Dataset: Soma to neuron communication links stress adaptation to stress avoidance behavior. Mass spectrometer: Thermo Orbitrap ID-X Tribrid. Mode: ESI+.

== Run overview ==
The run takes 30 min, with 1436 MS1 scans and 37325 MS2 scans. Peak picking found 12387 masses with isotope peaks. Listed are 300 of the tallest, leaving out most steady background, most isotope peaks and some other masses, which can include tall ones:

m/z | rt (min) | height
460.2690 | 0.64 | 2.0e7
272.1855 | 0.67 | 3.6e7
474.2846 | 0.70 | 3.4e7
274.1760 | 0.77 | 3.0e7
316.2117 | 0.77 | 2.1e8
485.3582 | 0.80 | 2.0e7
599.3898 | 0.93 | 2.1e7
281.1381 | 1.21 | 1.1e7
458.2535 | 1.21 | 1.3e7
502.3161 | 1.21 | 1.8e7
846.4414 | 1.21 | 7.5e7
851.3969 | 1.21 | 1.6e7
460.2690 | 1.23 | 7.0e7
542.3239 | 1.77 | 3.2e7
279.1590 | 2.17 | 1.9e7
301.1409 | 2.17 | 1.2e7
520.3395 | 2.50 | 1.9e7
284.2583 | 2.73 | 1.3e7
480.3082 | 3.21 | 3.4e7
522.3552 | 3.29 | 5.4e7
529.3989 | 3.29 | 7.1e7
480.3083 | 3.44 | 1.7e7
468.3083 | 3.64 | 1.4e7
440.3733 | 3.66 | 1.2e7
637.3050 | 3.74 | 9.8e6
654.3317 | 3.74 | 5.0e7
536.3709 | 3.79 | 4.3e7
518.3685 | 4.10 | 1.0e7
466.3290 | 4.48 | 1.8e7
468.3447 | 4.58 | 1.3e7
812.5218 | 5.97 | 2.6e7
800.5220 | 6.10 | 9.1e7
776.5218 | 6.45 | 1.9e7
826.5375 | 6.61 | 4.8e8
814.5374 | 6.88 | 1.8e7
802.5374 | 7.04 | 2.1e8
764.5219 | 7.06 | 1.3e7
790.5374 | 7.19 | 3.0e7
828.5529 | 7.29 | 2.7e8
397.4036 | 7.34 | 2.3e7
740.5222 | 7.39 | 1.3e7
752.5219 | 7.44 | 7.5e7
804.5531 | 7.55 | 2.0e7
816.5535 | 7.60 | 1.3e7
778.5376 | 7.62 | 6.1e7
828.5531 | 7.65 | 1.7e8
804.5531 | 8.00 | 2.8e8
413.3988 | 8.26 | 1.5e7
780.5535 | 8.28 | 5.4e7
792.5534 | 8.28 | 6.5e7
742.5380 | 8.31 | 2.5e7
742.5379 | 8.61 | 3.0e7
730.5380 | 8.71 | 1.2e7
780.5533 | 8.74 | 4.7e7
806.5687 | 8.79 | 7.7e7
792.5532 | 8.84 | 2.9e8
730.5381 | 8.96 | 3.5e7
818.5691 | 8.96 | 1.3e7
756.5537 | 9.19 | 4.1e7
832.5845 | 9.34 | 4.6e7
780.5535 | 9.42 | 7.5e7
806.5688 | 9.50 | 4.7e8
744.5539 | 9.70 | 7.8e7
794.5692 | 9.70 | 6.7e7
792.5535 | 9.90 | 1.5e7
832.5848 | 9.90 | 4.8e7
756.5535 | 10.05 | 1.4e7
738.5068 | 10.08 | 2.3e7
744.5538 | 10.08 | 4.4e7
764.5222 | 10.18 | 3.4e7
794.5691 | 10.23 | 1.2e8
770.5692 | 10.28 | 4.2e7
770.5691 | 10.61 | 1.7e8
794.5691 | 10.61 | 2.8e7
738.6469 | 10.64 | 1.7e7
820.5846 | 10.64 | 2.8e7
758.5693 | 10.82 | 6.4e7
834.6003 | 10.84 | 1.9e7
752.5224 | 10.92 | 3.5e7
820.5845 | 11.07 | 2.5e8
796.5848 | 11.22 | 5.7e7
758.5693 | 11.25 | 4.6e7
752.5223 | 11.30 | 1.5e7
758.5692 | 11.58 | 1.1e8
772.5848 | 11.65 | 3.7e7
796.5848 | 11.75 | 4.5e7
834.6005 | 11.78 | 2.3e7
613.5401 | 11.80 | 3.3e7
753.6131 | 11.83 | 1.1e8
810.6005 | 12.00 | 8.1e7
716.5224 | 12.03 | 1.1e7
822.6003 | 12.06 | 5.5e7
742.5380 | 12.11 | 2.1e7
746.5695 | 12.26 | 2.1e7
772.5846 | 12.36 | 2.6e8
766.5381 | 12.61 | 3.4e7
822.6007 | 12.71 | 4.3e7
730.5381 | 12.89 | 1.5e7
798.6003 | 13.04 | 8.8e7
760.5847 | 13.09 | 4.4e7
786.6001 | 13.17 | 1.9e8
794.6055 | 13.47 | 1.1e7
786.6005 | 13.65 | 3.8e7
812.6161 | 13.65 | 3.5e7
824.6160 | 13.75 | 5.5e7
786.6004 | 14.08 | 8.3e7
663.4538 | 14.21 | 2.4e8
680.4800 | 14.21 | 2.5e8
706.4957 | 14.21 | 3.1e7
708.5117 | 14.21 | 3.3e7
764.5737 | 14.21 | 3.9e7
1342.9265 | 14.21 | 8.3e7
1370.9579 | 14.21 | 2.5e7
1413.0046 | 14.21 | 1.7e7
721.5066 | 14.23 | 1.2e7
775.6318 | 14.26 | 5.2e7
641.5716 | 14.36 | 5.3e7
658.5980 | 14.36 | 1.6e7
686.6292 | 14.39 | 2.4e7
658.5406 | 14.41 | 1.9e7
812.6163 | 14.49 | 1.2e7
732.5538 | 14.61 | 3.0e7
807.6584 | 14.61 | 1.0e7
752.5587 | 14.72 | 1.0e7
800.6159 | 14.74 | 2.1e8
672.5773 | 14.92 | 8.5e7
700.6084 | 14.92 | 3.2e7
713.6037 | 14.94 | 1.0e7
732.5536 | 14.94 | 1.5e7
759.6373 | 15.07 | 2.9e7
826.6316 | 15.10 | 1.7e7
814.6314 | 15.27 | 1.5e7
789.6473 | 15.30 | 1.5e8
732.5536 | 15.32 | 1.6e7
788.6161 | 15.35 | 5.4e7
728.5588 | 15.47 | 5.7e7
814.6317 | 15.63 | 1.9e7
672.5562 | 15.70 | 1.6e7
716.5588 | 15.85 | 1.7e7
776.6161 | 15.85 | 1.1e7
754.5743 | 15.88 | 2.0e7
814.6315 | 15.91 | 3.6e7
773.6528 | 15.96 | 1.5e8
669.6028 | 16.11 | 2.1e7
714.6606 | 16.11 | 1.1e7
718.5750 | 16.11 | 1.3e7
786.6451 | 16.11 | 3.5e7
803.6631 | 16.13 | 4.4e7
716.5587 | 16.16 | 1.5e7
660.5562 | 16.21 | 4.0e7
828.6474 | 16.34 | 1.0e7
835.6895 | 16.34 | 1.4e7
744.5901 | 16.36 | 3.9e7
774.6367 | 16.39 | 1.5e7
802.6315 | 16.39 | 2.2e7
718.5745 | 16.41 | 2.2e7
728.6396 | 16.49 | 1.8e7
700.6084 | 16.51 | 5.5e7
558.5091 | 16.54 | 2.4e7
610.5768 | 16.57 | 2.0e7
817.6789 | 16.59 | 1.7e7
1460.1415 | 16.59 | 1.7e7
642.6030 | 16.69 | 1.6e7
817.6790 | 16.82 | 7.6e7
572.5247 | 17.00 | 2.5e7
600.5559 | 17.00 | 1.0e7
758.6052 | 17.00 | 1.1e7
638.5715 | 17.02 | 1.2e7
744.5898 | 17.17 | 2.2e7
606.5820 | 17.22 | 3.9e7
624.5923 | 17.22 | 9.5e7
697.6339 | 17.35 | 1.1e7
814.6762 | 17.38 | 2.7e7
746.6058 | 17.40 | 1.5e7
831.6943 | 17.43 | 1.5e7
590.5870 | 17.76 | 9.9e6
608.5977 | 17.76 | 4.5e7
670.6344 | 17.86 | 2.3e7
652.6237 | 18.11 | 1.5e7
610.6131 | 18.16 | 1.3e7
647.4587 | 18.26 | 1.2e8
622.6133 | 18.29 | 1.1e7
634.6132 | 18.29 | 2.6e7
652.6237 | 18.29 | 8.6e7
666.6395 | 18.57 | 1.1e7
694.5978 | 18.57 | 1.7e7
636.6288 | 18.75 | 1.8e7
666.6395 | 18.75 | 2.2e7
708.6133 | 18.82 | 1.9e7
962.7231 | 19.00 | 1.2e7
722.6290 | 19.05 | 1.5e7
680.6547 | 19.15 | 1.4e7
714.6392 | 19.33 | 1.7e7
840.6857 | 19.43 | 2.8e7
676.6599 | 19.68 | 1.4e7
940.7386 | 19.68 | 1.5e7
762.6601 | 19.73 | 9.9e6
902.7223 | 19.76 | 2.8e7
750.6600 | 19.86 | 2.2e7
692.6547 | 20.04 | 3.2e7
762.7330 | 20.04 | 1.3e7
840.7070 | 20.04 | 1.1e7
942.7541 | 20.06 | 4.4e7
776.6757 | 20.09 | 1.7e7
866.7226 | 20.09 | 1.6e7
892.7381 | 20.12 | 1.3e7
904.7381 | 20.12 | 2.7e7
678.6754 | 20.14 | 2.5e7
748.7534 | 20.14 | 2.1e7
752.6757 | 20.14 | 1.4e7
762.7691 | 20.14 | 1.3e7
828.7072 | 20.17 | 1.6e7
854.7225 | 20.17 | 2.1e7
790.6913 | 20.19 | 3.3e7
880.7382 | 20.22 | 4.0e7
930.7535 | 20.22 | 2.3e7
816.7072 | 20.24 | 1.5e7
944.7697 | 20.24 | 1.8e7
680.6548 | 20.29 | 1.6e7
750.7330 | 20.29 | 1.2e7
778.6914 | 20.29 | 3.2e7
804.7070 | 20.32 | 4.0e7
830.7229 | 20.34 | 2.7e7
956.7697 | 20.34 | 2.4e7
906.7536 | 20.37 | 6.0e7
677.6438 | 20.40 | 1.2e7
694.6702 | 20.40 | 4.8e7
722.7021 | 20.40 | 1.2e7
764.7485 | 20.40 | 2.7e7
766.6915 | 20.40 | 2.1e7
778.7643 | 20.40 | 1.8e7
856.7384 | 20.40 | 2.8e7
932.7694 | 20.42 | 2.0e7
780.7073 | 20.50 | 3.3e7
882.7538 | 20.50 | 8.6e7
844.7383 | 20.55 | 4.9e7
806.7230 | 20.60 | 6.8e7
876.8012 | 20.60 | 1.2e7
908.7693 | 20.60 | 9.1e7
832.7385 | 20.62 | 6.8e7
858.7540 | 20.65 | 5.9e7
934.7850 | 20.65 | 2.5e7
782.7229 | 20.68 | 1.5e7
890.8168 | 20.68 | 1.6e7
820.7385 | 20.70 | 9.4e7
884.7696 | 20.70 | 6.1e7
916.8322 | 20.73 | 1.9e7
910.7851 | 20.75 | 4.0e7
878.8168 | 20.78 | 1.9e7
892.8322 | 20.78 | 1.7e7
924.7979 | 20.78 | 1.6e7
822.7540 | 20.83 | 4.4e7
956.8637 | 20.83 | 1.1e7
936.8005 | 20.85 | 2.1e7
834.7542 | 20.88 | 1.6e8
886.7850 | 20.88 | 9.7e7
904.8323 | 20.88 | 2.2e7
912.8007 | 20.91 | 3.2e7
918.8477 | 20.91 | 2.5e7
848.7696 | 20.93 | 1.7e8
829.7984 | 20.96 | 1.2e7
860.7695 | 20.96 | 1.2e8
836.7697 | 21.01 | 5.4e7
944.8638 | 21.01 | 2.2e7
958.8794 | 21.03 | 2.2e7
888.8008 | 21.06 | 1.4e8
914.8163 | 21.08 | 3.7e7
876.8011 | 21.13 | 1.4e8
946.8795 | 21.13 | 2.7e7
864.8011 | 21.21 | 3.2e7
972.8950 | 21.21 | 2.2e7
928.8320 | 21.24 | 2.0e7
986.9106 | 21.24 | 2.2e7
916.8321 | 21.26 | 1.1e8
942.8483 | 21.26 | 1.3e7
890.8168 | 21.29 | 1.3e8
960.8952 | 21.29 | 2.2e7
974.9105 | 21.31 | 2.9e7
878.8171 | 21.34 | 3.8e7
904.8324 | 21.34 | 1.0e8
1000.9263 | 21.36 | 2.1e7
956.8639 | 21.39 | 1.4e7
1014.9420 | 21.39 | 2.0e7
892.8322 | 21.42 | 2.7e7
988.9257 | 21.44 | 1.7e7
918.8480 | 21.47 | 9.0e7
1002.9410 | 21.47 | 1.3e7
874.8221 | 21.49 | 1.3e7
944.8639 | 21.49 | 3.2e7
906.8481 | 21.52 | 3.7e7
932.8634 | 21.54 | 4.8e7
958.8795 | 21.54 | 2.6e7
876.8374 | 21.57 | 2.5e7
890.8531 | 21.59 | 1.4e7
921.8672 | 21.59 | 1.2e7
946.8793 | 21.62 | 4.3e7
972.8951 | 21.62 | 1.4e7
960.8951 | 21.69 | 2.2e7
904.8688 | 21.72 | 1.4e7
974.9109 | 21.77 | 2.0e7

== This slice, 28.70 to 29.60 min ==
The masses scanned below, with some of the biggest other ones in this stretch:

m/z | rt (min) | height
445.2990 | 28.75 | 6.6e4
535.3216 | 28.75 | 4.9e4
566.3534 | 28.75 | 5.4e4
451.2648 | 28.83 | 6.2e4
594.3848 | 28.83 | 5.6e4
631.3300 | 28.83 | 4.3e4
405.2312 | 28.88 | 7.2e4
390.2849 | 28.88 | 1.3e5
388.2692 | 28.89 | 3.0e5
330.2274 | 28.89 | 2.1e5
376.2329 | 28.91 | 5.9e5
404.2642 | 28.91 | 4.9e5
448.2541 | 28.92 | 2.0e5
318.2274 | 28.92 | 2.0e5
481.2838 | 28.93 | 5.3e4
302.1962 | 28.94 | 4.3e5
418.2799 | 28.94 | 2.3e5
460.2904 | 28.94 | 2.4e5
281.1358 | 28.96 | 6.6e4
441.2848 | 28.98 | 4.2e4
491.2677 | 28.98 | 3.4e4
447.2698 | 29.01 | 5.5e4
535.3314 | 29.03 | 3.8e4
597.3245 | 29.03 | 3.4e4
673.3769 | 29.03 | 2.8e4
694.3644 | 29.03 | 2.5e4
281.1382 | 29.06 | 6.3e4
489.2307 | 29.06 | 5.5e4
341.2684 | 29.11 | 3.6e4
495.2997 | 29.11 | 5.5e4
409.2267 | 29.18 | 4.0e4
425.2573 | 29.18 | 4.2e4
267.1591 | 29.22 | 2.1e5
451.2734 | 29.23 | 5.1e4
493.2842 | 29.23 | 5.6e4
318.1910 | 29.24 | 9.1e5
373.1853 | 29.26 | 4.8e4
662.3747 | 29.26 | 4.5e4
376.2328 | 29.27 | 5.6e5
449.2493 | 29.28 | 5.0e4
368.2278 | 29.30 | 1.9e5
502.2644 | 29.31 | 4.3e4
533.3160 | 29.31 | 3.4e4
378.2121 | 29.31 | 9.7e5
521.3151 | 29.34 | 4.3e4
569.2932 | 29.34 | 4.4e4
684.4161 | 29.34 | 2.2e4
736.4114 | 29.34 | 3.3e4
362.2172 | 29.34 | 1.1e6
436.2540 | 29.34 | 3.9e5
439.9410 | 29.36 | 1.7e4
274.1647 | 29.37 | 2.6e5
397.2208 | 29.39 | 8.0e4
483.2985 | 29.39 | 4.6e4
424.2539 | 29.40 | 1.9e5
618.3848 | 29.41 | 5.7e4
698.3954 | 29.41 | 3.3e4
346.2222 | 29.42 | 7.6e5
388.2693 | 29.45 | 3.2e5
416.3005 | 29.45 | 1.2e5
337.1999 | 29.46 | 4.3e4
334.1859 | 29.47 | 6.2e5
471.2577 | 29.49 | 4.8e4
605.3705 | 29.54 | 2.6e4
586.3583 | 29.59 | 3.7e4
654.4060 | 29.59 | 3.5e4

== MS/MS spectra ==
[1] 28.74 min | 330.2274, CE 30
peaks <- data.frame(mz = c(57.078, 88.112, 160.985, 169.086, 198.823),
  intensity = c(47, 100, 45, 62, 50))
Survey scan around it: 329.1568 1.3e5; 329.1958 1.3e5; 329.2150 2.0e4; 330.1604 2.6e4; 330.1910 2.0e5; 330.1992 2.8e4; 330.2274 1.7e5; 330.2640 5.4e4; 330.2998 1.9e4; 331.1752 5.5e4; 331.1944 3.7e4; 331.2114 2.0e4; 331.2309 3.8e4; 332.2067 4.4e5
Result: Ion formula probably C17H32NO5+. The spectrum may be mixed.
Peaks: 169.086 C9H13O3+; 88.112 C5H14N+

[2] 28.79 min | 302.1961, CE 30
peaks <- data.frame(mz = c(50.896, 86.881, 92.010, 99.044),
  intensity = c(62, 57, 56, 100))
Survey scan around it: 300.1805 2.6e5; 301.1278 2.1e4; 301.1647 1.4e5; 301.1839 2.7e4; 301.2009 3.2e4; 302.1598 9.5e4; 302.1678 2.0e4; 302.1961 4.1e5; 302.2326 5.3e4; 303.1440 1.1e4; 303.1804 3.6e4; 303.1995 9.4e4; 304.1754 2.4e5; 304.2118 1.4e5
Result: Ion formula probably C15H28NO5+.
Peaks: 99.044 C5H7O2+

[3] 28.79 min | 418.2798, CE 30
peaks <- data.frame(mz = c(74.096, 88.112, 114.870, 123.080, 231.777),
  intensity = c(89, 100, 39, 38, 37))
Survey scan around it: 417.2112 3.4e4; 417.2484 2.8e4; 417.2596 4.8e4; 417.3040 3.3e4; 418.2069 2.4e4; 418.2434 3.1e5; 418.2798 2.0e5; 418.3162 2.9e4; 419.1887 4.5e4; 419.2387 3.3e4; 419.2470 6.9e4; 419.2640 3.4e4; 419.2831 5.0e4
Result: Composition C21H40NO7+; not identified further. This scan alone may not settle the call. The spectrum may be mixed.
Peaks: 123.080 C8H11O+; 88.112 C5H14N+; 74.096 C4H12N+

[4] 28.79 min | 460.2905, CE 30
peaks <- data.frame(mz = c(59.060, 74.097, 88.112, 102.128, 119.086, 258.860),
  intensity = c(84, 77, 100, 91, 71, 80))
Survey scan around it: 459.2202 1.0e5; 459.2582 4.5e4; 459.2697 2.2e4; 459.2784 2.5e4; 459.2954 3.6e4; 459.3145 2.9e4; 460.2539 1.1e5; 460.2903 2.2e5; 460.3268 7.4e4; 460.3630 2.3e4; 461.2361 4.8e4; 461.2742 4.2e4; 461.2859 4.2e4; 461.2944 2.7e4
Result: Ion formula probably C23H42NO8+. This scan alone may not settle the call. The spectrum may be mixed.
Peaks: 119.086 C9H11+; 102.128 C6H16N+; 88.112 C5H14N+; 74.097 C4H12N+

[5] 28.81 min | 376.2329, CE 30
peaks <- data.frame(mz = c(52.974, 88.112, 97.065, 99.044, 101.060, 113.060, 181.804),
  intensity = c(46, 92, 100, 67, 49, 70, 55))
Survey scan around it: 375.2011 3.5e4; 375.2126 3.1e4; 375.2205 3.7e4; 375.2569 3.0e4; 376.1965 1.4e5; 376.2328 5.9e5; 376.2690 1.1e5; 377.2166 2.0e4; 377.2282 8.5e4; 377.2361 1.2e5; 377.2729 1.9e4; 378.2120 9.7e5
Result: Ion formula probably C18H34NO7+. This scan alone may not settle the call.
Peaks: 113.060 C6H9O2+; 101.060 C5H9O2+; 99.044 C5H7O2+; 97.065 C6H9O+; 88.112 C5H14N+

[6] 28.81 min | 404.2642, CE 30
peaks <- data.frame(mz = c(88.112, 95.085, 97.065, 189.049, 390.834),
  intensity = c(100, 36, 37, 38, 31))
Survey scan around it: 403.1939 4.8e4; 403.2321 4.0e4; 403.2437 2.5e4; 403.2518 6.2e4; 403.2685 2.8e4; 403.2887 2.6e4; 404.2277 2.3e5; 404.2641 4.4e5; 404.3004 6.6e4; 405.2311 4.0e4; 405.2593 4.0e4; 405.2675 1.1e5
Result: Ion formula probably C20H38NO7+. This scan alone may not settle the call.
Peaks: 97.065 C6H9O+; 95.085 C7H11+; 88.112 C5H14N+

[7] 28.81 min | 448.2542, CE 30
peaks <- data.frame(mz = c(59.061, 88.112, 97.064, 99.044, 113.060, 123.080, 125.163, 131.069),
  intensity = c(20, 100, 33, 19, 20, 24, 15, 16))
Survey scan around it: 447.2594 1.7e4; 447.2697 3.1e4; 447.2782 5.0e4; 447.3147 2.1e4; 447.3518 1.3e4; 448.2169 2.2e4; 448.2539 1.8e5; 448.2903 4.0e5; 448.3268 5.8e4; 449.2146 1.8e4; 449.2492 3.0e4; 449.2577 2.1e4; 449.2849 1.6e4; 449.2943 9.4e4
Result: Small ions: 123.080 C8H11O+, 113.060 C6H9O2+, 99.044 C5H7O2+, 97.064 C6H9O+, 88.112 C5H14N+, 59.061 C2H7N2+. No confident formula. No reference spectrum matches. The spectrum may be mixed.

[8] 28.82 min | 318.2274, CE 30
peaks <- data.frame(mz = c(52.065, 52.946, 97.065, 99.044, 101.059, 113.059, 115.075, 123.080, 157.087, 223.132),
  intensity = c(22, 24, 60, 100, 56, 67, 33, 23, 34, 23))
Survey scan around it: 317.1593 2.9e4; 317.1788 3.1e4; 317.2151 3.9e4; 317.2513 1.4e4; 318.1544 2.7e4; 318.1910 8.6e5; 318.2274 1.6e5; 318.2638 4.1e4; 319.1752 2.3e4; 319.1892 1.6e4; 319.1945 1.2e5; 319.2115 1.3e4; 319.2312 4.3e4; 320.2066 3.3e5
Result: Ion formula probably C16H32NO5+. The spectrum may be mixed.
Peaks: 223.132 C13H19O3+; 123.080 C8H11O+; 115.075 C6H11O2+; 113.059 C6H9O2+; 101.059 C5H9O2+; 99.044 C5H7O2+; 97.065 C6H9O+

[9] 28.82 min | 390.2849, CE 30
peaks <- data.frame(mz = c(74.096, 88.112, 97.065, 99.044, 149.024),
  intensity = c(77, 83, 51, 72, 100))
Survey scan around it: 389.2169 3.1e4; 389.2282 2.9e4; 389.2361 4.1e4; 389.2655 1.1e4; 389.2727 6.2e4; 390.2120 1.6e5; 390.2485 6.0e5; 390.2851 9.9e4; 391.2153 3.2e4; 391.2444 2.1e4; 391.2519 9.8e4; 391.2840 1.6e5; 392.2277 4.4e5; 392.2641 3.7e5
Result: Ion formula probably C20H40NO6+. This scan alone may not settle the call. The spectrum may be mixed.
Peaks: 149.024 C8H5O3+; 99.044 C5H7O2+; 97.065 C6H9O+; 88.112 C5H14N+; 74.096 C4H12N+

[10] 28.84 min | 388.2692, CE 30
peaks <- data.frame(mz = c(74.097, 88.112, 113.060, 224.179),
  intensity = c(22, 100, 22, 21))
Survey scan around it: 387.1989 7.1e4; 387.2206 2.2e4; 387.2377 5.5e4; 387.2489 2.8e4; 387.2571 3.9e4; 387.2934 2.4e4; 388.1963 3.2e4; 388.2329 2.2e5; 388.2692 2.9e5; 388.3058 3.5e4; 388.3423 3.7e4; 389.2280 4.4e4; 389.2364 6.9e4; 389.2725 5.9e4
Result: Ion formula probably C20H38NO6+. The spectrum may be mixed.
Peaks: 113.060 C6H9O2+; 88.112 C5H14N+; 74.097 C4H12N+

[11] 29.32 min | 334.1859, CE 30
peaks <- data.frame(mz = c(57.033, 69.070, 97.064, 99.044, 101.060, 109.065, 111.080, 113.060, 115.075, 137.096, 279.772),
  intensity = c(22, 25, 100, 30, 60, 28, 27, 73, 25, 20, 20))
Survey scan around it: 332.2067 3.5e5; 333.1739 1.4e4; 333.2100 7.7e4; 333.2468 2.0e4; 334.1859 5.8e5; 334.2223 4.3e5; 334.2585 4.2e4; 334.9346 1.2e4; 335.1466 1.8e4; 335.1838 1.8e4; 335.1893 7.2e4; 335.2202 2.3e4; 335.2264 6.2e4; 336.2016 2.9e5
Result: Composition C15H28NO7+; not identified further.
Peaks: 137.096 C9H13O+; 115.075 C6H11O2+; 113.060 C6H9O2+; 111.080 C7H11O+; 109.065 C7H9O+; 101.060 C5H9O2+; 99.044 C5H7O2+; 97.064 C6H9O+; 69.070 C5H9+; 57.033 C3H5O+

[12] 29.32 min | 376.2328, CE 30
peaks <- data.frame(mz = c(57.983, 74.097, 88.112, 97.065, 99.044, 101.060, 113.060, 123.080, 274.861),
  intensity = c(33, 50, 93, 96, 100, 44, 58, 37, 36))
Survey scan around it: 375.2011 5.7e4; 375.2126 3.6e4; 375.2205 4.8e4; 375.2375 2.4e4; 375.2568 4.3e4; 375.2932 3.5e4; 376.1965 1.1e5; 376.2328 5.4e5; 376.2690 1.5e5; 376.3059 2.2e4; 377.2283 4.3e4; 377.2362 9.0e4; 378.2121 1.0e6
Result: Ion formula probably C18H34NO7+.
Peaks: 123.080 C8H11O+; 113.060 C6H9O2+; 101.060 C5H9O2+; 99.044 C5H7O2+; 97.065 C6H9O+; 88.112 C5H14N+; 74.097 C4H12N+

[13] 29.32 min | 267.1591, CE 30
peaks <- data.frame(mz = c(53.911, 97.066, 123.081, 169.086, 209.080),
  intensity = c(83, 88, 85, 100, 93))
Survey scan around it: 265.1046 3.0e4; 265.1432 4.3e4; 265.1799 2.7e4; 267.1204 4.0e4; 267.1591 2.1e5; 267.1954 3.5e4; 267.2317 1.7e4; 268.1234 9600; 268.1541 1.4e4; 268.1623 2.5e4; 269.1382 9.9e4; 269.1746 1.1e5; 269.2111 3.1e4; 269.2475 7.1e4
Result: Composition C15H23O4+; not identified further.
Peaks: 209.080 C11H13O4+ (C4H10 lost); 169.086 C9H13O3+ (C6H10O lost); 123.081 C8H11O+

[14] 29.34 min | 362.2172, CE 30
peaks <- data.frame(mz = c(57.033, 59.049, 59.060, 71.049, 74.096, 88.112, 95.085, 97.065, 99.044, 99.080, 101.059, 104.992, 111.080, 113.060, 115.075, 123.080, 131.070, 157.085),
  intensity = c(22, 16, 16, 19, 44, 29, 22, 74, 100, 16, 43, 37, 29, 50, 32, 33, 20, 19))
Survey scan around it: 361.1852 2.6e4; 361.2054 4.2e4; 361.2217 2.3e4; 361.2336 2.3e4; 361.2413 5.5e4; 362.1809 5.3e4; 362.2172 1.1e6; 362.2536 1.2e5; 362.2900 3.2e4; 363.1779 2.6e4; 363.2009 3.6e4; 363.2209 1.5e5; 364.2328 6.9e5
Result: Composition C17H32NO7+; not identified further.
Peaks: 157.085 C8H13O3+; 131.070 C6H11O3+; 123.080 C8H11O+; 115.075 C6H11O2+; 113.060 C6H9O2+; 111.080 C7H11O+; 101.059 C5H9O2+; 99.080 C6H11O+; 99.044 C5H7O2+; 97.065 C6H9O+; 95.085 C7H11+; 71.049 C4H7O+; 59.049 C3H7O+; 57.033 C3H5O+

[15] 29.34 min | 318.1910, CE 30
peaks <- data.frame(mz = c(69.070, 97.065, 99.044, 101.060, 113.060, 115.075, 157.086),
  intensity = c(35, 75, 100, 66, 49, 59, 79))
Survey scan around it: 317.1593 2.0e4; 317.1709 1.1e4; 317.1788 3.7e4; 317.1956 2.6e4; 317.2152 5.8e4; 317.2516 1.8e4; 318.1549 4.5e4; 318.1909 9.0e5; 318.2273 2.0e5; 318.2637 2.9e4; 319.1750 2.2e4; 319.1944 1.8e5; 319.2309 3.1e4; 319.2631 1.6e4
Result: Composition C15H28NO6+; not identified further.
Peaks: 157.086 C8H13O3+; 115.075 C6H11O2+; 113.060 C6H9O2+; 101.060 C5H9O2+; 99.044 C5H7O2+; 97.065 C6H9O+; 69.070 C5H9+

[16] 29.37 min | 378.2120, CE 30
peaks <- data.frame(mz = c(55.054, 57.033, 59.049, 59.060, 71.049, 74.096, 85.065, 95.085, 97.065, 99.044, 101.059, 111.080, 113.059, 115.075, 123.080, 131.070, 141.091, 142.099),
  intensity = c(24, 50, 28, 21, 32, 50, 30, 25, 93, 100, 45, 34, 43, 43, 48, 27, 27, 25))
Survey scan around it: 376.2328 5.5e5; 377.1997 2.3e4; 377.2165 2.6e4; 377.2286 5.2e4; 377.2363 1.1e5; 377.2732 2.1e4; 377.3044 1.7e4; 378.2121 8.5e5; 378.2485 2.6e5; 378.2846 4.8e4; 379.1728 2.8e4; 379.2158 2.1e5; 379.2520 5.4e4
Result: Composition C17H32NO8+; not identified further.
Peaks: 141.091 C8H13O2+; 131.070 C6H11O3+; 123.080 C8H11O+; 115.075 C6H11O2+; 113.059 C6H9O2+; 111.080 C7H11O+; 101.059 C5H9O2+; 99.044 C5H7O2+; 97.065 C6H9O+; 95.085 C7H11+; 85.065 C5H9O+; 71.049 C4H7O+; 59.049 C3H7O+; 57.033 C3H5O+; 55.054 C4H7+

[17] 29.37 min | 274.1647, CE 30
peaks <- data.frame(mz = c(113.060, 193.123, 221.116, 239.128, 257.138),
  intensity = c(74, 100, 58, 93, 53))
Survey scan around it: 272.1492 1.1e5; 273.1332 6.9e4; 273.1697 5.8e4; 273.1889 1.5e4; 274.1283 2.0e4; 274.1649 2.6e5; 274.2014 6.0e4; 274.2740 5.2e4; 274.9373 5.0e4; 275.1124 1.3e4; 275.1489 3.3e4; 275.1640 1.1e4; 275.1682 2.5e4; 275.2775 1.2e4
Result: Composition C13H24NO5+; not identified further.
Peaks: 257.138 C13H21O5+ (NH3 lost); 239.128 C13H19O4+ (H2O + NH3 lost); 193.123 C12H17O2+; 113.060 C6H9O2+

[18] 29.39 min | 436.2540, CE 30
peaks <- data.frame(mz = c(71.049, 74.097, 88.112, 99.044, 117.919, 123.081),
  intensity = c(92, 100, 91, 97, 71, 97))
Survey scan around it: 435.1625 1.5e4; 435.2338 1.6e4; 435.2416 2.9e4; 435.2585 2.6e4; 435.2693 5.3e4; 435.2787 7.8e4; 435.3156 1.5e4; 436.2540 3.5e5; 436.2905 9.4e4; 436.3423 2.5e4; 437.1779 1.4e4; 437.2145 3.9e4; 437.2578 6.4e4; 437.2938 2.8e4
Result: Precursor ion composition C20H38NO9+; no structure assigned.
Peaks: 123.081 C8H11O+; 99.044 C5H7O2+; 71.049 C4H7O+

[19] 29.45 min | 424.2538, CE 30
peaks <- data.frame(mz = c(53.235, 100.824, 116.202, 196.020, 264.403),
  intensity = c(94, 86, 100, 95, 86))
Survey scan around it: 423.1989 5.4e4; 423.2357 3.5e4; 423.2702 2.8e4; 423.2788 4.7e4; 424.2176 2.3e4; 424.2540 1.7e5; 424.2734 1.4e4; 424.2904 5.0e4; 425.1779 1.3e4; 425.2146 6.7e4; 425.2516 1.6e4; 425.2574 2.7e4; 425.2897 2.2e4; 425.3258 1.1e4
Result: Ion formula probably C19H38NO9+. This ion alone may not settle the call. Some main peaks are unassigned, so the spectrum may be mixed.

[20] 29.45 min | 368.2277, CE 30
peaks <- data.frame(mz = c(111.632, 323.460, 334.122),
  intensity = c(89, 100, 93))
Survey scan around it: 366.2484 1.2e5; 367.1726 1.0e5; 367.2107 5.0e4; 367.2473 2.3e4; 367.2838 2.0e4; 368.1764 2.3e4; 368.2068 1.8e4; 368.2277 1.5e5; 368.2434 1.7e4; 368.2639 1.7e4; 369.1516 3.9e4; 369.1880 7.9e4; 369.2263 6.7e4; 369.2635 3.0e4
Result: Ion formula probably C16H34NO8+. This ion alone may not settle the call. Some main peaks are unassigned, so the spectrum may be mixed.

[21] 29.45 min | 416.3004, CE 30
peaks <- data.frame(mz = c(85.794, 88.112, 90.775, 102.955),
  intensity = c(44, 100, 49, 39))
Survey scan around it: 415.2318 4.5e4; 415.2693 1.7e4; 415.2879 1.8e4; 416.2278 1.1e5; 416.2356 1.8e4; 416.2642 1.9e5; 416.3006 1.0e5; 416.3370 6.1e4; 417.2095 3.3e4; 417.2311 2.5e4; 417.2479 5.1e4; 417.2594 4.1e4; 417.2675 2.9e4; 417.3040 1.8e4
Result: Ion formula probably C22H42NO6+. This scan alone may not settle the call. Some main peaks are unassigned, so the spectrum may be mixed. The spectrum may be mixed.

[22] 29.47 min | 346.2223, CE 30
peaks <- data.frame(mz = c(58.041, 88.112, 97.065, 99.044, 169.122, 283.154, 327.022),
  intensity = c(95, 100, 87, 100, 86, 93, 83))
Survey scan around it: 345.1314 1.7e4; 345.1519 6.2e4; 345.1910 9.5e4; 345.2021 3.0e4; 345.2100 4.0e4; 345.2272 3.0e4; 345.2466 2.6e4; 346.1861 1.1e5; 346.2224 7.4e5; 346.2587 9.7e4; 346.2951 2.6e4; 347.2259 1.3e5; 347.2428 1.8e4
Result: Ion formula probably C17H32NO6+.
Peaks: 283.154 C15H23O5+; 169.122 C10H17O2+; 99.044 C5H7O2+; 97.065 C6H9O+; 88.112 C5H14N+

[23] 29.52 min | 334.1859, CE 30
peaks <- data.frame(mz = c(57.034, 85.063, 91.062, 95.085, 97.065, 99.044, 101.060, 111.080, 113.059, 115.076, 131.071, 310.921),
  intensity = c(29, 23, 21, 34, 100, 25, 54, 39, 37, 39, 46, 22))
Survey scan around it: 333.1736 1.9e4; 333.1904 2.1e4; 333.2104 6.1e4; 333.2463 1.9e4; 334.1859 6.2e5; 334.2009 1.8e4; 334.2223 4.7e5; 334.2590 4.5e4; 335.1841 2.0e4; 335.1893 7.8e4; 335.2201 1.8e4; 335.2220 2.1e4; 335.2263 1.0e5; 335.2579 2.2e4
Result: Composition C15H28NO7+; not identified further.
Peaks: 131.071 C6H11O3+; 115.076 C6H11O2+; 113.059 C6H9O2+; 111.080 C7H11O+; 101.060 C5H9O2+; 99.044 C5H7O2+; 97.065 C6H9O+; 95.085 C7H11+; 57.034 C3H5O+

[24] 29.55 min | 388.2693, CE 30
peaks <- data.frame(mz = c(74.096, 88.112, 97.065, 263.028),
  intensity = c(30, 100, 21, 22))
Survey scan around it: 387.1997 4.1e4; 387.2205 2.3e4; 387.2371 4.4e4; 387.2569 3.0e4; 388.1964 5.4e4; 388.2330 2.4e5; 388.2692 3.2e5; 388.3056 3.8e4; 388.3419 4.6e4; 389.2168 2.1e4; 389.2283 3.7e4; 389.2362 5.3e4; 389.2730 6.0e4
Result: Composition C20H38NO6+; not identified further.
Peaks: 97.065 C6H9O+; 88.112 C5H14N+; 74.096 C4H12N+

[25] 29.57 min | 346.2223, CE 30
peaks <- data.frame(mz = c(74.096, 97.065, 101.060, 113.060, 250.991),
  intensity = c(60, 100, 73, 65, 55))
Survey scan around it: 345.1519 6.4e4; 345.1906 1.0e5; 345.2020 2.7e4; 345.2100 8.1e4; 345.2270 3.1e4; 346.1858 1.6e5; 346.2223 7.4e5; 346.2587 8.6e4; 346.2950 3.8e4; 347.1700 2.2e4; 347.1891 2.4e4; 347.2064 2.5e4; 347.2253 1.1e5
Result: Composition C17H32NO6+; not identified further.
Peaks: 113.060 C6H9O2+; 101.060 C5H9O2+; 97.065 C6H9O+; 74.096 C4H12N+

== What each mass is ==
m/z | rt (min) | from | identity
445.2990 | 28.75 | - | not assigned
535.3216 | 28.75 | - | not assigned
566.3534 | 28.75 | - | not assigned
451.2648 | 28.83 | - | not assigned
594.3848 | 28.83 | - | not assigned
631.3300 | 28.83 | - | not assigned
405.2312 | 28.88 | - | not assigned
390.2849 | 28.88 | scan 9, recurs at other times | tentatively C20H40NO6+ (the spectrum may be mixed) (perhaps background, or a peak's tail)
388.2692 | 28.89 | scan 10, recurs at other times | tentatively C20H38NO6+ (the spectrum may be mixed) (perhaps background, or a peak's tail)
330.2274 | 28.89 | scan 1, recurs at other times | tentatively C17H32NO5+ (the spectrum may be mixed) (perhaps background, or a peak's tail)
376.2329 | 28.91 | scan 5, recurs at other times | tentatively C18H34NO7+ (perhaps background, or a peak's tail)
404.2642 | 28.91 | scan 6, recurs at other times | tentatively C20H38NO7+ (perhaps background, or a peak's tail)
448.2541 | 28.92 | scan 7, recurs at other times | not assigned (perhaps background, or a peak's tail)
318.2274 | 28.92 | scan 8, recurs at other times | tentatively C16H32NO5+ (the spectrum may be mixed) (perhaps background, or a peak's tail)
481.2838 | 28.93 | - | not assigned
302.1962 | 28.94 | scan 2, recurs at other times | tentatively C15H28NO5+ (perhaps background, or a peak's tail)
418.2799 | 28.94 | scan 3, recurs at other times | probably C21H40NO7+ (the spectrum may be mixed) (perhaps background, or a peak's tail)
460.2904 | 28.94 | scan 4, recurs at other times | tentatively C23H42NO8+ (the spectrum may be mixed) (perhaps background, or a peak's tail)
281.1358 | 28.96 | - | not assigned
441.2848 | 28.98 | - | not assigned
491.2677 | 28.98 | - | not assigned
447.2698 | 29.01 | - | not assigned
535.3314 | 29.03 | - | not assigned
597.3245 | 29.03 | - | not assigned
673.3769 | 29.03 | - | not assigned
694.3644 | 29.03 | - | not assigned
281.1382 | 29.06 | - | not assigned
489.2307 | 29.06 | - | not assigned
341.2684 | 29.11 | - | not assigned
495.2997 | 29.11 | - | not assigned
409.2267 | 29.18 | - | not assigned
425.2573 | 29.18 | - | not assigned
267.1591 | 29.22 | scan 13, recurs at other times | C15H23O4+ (perhaps background, or a peak's tail)
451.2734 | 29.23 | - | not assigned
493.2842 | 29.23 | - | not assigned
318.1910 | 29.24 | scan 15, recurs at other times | C15H28NO6+ (perhaps background, or a peak's tail)
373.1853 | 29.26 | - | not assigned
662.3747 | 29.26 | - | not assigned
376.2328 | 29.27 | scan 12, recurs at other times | tentatively C18H34NO7+ (perhaps background, or a peak's tail)
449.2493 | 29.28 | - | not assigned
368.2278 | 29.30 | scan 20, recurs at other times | tentatively C16H34NO8+ (the spectrum may be mixed) (perhaps background, or a peak's tail)
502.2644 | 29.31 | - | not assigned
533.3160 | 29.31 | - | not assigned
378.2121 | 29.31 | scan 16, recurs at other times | C17H32NO8+ (perhaps background, or a peak's tail)
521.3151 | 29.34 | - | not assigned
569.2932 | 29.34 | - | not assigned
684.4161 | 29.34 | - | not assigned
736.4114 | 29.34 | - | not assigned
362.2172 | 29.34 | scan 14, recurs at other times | C17H32NO7+ (perhaps background, or a peak's tail)
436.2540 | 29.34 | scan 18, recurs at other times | C20H38NO9+ (perhaps background, or a peak's tail)
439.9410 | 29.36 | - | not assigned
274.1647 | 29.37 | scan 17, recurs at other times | C13H24NO5+ (perhaps background, or a peak's tail)
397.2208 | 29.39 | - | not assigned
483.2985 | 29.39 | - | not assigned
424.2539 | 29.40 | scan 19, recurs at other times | tentatively C19H38NO9+ (the spectrum may be mixed) (perhaps background, or a peak's tail)
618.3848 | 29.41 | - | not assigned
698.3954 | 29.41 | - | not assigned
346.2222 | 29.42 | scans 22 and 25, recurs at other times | tentatively C17H32NO6+ (perhaps background, or a peak's tail)
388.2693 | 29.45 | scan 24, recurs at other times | C20H38NO6+ (perhaps background, or a peak's tail)
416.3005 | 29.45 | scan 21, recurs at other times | tentatively C22H42NO6+ (the spectrum may be mixed) (perhaps background, or a peak's tail)
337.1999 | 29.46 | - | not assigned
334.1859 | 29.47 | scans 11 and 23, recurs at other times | C15H28NO7+ (perhaps background, or a peak's tail)
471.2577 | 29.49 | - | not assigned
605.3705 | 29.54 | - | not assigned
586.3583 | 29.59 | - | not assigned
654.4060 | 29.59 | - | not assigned